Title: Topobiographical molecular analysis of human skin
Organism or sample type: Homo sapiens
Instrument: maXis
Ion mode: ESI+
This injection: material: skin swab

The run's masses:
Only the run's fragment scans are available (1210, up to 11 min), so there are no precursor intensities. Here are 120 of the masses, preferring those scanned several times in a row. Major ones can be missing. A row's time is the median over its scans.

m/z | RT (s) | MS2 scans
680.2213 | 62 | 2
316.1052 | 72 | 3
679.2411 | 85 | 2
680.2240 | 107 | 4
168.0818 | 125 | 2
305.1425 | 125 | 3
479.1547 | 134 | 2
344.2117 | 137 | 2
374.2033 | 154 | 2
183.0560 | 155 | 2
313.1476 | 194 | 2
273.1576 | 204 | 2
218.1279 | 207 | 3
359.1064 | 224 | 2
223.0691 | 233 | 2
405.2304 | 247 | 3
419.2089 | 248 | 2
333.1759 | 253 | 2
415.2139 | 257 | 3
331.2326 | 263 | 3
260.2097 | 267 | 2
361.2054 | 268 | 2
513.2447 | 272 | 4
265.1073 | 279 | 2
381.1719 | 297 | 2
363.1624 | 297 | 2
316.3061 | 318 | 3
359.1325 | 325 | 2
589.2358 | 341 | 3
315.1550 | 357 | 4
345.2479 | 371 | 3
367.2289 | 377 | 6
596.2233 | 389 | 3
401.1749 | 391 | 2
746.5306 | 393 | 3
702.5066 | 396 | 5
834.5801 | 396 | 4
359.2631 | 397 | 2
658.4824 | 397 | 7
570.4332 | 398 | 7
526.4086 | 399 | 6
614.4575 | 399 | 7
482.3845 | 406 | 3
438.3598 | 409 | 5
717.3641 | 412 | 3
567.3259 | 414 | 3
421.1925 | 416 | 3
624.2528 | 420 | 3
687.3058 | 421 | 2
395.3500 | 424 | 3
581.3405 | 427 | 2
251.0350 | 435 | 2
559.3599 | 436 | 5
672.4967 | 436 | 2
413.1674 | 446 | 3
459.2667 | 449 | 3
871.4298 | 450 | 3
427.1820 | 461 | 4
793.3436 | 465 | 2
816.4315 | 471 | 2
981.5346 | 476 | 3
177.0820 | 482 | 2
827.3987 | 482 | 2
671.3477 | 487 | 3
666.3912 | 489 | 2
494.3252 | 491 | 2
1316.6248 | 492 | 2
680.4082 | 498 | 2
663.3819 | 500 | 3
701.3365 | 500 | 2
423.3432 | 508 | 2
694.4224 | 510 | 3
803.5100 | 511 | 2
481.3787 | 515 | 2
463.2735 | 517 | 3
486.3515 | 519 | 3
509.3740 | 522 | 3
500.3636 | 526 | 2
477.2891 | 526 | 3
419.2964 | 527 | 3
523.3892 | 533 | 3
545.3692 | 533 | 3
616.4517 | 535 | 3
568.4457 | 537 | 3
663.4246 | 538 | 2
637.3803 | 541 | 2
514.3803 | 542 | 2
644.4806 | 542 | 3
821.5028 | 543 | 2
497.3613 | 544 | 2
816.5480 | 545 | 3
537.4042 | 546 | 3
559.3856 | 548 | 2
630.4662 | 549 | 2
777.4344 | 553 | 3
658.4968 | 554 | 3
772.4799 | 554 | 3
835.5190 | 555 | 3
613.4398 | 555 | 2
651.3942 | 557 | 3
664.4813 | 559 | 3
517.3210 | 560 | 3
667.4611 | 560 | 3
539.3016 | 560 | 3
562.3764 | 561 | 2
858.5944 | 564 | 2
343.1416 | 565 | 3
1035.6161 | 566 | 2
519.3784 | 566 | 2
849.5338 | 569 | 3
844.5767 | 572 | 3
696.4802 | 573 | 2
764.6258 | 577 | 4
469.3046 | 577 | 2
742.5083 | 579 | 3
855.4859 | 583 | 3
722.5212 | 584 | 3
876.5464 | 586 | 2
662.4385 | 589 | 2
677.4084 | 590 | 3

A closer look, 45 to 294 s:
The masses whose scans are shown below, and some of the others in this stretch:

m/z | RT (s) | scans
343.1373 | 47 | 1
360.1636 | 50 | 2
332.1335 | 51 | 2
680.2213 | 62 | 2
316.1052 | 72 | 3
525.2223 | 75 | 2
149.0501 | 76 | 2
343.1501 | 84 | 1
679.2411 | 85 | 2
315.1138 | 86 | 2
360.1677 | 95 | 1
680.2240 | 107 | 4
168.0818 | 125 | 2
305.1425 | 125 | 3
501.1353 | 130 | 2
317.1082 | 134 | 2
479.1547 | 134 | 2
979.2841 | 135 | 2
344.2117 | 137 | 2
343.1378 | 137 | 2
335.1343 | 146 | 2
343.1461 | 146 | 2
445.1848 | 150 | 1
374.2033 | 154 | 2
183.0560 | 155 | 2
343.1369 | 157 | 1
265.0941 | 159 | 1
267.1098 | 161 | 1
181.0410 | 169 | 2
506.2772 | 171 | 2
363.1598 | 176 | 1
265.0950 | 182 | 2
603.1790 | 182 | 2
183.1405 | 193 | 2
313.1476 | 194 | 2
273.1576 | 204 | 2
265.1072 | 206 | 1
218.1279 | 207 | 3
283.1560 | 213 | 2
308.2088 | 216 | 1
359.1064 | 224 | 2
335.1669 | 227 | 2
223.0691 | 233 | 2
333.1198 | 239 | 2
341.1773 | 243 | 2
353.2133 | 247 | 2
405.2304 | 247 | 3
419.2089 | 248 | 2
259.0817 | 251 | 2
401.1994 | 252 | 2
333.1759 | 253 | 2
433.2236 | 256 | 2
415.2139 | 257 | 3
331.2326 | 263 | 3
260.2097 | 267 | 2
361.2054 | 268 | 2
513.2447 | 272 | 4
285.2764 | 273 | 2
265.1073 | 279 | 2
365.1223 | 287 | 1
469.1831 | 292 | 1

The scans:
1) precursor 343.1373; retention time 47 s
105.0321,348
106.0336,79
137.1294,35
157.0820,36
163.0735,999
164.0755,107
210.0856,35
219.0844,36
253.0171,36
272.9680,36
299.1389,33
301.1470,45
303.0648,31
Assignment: Best ion formula, uncertain: C16H23O8+. Another ion of the same compound would help confirm this.
Peak assignments:
- 163.0735: C10H11O2+
- 105.0321: C7H5O+

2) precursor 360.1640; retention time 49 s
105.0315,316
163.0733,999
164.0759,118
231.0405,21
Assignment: C16H26NO8+; most likely C16H22O8 as [M+NH4]+. No structure assigned. This scan alone may not settle the call.
Peak assignments:
- 163.0733: C10H11O2+
- 105.0315: C7H5O+

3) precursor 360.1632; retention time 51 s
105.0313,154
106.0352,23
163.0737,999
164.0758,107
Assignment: Best ion formula, uncertain: C16H26NO8+. This scan alone may not settle the call.
Peak assignments:
- 163.0737: C10H11O2+
- 105.0313: C7H5O+

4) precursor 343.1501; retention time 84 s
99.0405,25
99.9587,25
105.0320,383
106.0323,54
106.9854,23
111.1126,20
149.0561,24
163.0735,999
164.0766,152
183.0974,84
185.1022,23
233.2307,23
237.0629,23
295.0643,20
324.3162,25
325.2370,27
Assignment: Tentatively Di(propylene glycol) dibenzoate, CC(COCC(C)OC(=O)c1ccccc1)OC(=O)c1ccccc1 or a related isomer (C20H22O5, [M+H]+). This scan alone may not settle the call.
Peak assignments:
- 163.0735: C10H11O2+
- 105.0320: C7H5O+
Candidates for C20H22O5 [M+H]+, with the chance of each:
- Di(propylene glycol) dibenzoate, CC(COCC(C)OC(=O)c1ccccc1)OC(=O)c1ccccc1 (0.36)
- 2-(2-benzoyloxypropoxy)propyl benzoate, CC(COC(=O)c1ccccc1)OCC(C)OC(=O)c1ccccc1 (0.13)
- 3-(3-benzoyloxypropoxy)propyl benzoate, O=C(OCCCOCCCOC(=O)c1ccccc1)c1ccccc1 (0.04)
- 2-(1-benzoyloxypropan-2-yloxy)propyl benzoate, CC(COC(=O)c1ccccc1)OC(C)COC(=O)c1ccccc1 (0.04)
- other (0.43)

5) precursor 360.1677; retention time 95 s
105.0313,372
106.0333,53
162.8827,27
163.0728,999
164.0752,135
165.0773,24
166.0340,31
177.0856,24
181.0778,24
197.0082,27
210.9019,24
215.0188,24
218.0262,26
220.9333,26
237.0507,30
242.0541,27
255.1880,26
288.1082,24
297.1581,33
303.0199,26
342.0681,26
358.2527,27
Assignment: Best ion formula, uncertain: C16H26NO8+. This scan alone may not settle the call.
Peak assignments:
- 163.0728: C10H11O2+
- 105.0313: C7H5O+

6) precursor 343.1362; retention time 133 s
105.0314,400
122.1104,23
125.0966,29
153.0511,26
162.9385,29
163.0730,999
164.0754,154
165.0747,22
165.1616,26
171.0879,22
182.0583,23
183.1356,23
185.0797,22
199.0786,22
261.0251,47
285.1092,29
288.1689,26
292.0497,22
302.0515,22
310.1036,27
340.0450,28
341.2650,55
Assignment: Best ion formula, uncertain: C16H23O8+.
Peak assignments:
- 163.0730: C10H11O2+
- 105.0314: C7H5O+
Candidates for C16H22O8 [M+H]+, with the chance of each:
- O=C(OCCCOC1OC(CO)C(O)C(O)C1O)c1ccccc1 (in silico) (0.10)
- other (0.90)

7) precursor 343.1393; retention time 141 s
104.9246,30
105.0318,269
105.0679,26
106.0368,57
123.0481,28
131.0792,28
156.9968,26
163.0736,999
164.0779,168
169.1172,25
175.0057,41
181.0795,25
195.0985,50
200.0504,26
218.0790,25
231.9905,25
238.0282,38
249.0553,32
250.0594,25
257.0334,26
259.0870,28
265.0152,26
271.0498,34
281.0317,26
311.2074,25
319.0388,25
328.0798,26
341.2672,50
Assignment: Best ion formula, uncertain: C16H23O8+. Another ion of the same compound would help confirm this.
Peak assignments:
- 195.0985: C11H15O3+
- 163.0736: C10H11O2+
- 105.0318: C7H5O+

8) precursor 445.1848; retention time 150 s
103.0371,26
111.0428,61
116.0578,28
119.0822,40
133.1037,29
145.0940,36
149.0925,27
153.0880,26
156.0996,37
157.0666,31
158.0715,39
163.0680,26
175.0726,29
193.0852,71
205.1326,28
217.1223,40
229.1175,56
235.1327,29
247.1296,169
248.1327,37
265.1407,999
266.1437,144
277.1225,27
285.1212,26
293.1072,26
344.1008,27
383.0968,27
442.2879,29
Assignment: Best ion formula, uncertain: C22H30NaO8+. This scan alone may not settle the call.
Peak assignments:
- 229.1175: C13H18NaO2+
- 193.0852: C11H13O3+

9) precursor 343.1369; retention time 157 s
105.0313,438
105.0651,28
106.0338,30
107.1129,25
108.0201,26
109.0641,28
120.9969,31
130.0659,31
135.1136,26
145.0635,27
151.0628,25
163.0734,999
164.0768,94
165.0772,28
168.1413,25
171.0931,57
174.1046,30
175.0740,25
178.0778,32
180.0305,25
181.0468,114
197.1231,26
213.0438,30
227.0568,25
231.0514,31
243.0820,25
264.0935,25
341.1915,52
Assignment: Best ion formula, uncertain: C16H23O8+.
Peak assignments:
- 181.0468: C9H9O4+
- 163.0734: C10H11O2+
- 105.0313: C7H5O+
Candidates for C16H22O8 [M+H]+, with the chance of each:
- O=C(OCCCOC1OC(CO)C(O)C(O)C1O)c1ccccc1 (in silico) (0.10)
- other (0.90)

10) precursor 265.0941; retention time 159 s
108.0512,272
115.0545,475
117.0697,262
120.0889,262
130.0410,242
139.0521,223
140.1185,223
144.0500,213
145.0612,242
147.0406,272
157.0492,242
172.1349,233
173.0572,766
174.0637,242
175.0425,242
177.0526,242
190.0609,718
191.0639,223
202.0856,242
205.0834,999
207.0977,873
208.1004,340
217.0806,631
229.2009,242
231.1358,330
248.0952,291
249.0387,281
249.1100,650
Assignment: Best ion formula, uncertain: C16H13N2O2+. This scan alone may not settle the call. Much of the strong signal is not assigned to this ion.

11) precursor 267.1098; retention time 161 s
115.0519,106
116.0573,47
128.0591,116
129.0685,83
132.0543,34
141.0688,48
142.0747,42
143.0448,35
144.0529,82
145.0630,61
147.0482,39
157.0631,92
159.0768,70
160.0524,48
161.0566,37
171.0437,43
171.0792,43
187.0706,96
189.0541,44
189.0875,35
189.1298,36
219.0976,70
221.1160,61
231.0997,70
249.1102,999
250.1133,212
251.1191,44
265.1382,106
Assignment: Best ion formula, uncertain: C14H16N2NaO2+. Another ion of the same compound would help confirm this. Much of the strong signal is not assigned to this ion.

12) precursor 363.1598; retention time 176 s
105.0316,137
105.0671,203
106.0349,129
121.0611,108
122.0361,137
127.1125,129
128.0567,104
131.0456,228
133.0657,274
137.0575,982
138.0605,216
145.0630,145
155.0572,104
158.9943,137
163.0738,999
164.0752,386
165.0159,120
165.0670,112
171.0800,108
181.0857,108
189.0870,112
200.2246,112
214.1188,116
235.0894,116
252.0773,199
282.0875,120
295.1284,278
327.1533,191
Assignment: Best ion formula, uncertain: C20H24FO5+.
Peak assignments:
- 295.1284: C19H19O3+
- 235.0894: C17H12F+
- 165.0159: C8H5O4+
- 145.0630: C10H9O+
- 137.0575: C8H9O2+
- 127.1125: C8H15O+
- 105.0316: C7H5O+

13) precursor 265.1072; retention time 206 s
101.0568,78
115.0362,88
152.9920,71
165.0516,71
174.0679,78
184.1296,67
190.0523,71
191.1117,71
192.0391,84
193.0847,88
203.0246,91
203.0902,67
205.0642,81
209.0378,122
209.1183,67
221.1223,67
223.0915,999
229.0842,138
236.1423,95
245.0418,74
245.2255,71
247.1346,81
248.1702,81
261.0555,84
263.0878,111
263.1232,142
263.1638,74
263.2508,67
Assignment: Best ion formula, uncertain: C14H17O5+. This scan alone may not settle the call. Much of the strong signal is not assigned to this ion.

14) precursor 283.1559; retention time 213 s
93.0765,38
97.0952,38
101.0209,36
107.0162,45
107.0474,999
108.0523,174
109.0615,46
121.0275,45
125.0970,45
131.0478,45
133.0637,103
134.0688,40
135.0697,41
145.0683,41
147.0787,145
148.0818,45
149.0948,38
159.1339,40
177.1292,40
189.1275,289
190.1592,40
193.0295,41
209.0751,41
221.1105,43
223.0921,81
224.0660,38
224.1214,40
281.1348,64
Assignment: Best ion formula, uncertain: C15H23O5+.
Peak assignments:
- 189.1275: C13H17O+ loss of C2H6O4
- 147.0787: C10H11O+
- 133.0637: C9H9O+
- 131.0478: C9H7O+
- 125.0970: C8H13O+
- 121.0275: C7H5O2+
- 107.0474: C7H7O+

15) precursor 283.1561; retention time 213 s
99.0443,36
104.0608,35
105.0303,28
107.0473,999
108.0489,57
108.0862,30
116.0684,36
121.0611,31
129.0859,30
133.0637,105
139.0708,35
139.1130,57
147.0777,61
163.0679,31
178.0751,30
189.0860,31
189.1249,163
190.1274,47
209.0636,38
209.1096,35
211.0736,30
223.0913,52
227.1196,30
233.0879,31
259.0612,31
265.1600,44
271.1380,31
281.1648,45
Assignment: Best ion formula, uncertain: C15H23O5+.
Peak assignments:
- 189.1249: C13H17O+ loss of C2H6O4
- 147.0777: C10H11O+
- 133.0637: C9H9O+
- 107.0473: C7H7O+

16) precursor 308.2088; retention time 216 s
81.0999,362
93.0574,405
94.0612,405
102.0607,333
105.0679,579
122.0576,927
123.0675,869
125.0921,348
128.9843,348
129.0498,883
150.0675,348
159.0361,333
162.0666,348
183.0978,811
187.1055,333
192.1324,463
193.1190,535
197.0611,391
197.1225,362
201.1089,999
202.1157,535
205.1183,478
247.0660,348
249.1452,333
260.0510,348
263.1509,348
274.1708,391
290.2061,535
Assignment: Best ion formula, uncertain: C14H30NO6+. This scan alone may not settle the call.

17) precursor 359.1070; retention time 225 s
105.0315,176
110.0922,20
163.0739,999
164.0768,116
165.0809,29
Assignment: Best ion formula, uncertain: C13H24N2NaO4S2+. The call may need more than this one scan.

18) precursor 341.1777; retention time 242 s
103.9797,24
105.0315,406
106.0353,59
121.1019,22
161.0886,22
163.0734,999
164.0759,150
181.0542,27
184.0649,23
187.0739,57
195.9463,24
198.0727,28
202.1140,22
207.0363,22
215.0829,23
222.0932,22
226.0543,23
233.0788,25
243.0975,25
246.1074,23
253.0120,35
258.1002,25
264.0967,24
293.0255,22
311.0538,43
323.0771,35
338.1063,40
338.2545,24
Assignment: Best ion formula, uncertain: C21H25O4+. This scan alone may not settle the call.
Peak assignments:
- 187.0739: C12H11O2+
- 163.0734: C10H11O2+
- 105.0315: C7H5O+

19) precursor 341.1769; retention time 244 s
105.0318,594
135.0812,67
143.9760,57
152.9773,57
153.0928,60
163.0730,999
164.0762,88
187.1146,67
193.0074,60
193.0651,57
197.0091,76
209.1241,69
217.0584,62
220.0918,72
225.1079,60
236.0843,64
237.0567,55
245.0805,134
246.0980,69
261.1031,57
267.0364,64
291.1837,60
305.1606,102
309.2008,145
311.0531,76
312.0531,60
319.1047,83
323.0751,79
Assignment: Best ion formula, uncertain: C21H25O4+. This scan alone may not settle the call.
Peak assignments:
- 245.0805: C14H13O4+ loss of C7H12
- 193.0651: C14H9O+
- 163.0730: C10H11O2+
- 135.0812: C9H11O+
- 105.0318: C7H5O+

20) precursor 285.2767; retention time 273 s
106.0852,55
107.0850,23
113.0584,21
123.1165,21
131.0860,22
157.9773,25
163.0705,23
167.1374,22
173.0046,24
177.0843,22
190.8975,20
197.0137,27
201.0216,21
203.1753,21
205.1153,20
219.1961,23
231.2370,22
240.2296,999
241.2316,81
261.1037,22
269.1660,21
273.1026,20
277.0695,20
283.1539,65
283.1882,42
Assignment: Best ion formula, uncertain: C18H37O2+. This scan alone may not settle the call.

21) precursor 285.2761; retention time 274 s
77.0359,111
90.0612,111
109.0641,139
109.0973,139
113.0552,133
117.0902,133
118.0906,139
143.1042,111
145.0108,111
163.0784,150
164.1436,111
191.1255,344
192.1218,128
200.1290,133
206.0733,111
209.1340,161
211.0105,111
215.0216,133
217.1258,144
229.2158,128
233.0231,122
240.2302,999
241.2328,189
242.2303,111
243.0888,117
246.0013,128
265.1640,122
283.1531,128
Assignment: Best ion formula, uncertain: C18H37O2+. This scan alone may not settle the call.

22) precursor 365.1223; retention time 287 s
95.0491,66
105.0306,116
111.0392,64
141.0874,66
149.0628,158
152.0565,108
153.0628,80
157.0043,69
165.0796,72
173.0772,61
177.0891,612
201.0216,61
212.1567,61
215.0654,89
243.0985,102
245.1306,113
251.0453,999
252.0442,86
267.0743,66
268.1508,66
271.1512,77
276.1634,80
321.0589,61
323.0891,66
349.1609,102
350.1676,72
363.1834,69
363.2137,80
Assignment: Best ion formula, uncertain: C16H22NaO8+. Another ion of the same compound would help confirm this.

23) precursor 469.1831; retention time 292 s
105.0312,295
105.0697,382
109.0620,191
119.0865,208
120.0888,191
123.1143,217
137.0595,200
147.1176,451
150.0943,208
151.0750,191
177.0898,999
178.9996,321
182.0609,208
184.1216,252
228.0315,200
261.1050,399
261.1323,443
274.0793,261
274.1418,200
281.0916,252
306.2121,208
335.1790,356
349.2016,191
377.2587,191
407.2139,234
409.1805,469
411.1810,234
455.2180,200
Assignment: [M+H]+ of C25H28N2O5S, probably Evatanepag, CC(C)(C)c1ccc(CN(Cc2cccc(OCC(=O)O)c2)S(=O)(=O)c2cccnc2)cc1. This scan alone may not settle the call.
Peak assignments:
- 274.1418: C16H20NO3+
- 261.1323: C16H21OS+
- 261.1050: C14H17N2OS+
- 228.0315: C9H10NO4S+
- 178.9996: C5H7O5S+
- 177.0898: C11H13O2+
- 151.0750: C9H11O2+
- 150.0943: C6H16NOS+
- 137.0595: C8H9O2+
- 123.1143: C9H15+
- 109.0620: C2H9N2O3+
- 105.0697: C8H9+
- 105.0312: C7H5O+
Candidates for C25H28N2O5S [M+H]+, with the chance of each:
- Evatanepag, CC(C)(C)c1ccc(CN(Cc2cccc(OCC(=O)O)c2)S(=O)(=O)c2cccnc2)cc1 (0.79)
- other (0.21)

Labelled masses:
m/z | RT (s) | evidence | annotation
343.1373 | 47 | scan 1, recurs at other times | tentatively C16H23O8+ (perhaps background, or a peak's tail)
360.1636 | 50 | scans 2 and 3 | probably C16H22O8 [M+NH4]+
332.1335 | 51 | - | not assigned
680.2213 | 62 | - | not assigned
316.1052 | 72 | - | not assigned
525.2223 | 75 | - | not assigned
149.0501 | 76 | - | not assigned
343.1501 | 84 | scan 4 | tentatively Di(propylene glycol) dibenzoate or an isomer, C20H22O5 [M+H]+, usually a lab contaminant
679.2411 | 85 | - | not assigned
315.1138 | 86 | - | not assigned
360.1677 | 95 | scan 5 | tentatively C16H26NO8+
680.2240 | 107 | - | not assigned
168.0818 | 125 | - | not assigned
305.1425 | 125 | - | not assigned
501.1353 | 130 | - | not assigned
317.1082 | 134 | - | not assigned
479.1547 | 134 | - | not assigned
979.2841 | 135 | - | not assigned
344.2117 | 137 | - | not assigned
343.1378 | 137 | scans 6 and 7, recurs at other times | tentatively C16H23O8+ (perhaps background, or a peak's tail)
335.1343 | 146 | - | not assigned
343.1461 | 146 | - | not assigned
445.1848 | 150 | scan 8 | tentatively C22H30NaO8+
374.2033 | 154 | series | likely a PEG-type polymer or detergent, one of a series with steps of C2H4O
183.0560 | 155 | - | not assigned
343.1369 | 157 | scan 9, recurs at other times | tentatively C16H23O8+ (perhaps background, or a peak's tail)
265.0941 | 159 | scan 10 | tentatively C16H13N2O2+ (the spectrum may be mixed)
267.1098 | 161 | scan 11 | tentatively C14H16N2NaO2+ (the spectrum may be mixed)
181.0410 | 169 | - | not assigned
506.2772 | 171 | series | likely a PEG-type polymer or detergent, one of a series with steps of C2H4O
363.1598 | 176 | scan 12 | tentatively C20H24FO5+
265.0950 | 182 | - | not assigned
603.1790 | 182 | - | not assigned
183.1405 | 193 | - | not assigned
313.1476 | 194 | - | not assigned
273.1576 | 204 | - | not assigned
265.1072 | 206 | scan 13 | tentatively C14H17O5+ (the spectrum may be mixed)
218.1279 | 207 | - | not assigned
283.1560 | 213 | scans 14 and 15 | tentatively C15H23O5+
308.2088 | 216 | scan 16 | tentatively C14H30NO6+
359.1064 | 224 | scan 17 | tentatively C13H24N2NaO4S2+
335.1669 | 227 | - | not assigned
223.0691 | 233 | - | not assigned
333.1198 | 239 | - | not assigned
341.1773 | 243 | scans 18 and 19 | tentatively C21H25O4+
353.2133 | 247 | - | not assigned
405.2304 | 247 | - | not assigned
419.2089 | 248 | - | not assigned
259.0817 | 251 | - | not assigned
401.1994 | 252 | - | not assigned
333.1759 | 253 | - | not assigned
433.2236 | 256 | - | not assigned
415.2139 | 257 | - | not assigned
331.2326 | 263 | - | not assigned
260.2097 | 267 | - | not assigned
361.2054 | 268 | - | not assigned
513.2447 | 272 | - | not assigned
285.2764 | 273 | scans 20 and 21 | tentatively C18H37O2+
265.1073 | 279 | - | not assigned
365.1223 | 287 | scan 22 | tentatively C16H22NaO8+
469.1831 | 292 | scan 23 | likely Evatanepag, C25H28N2O5S [M+H]+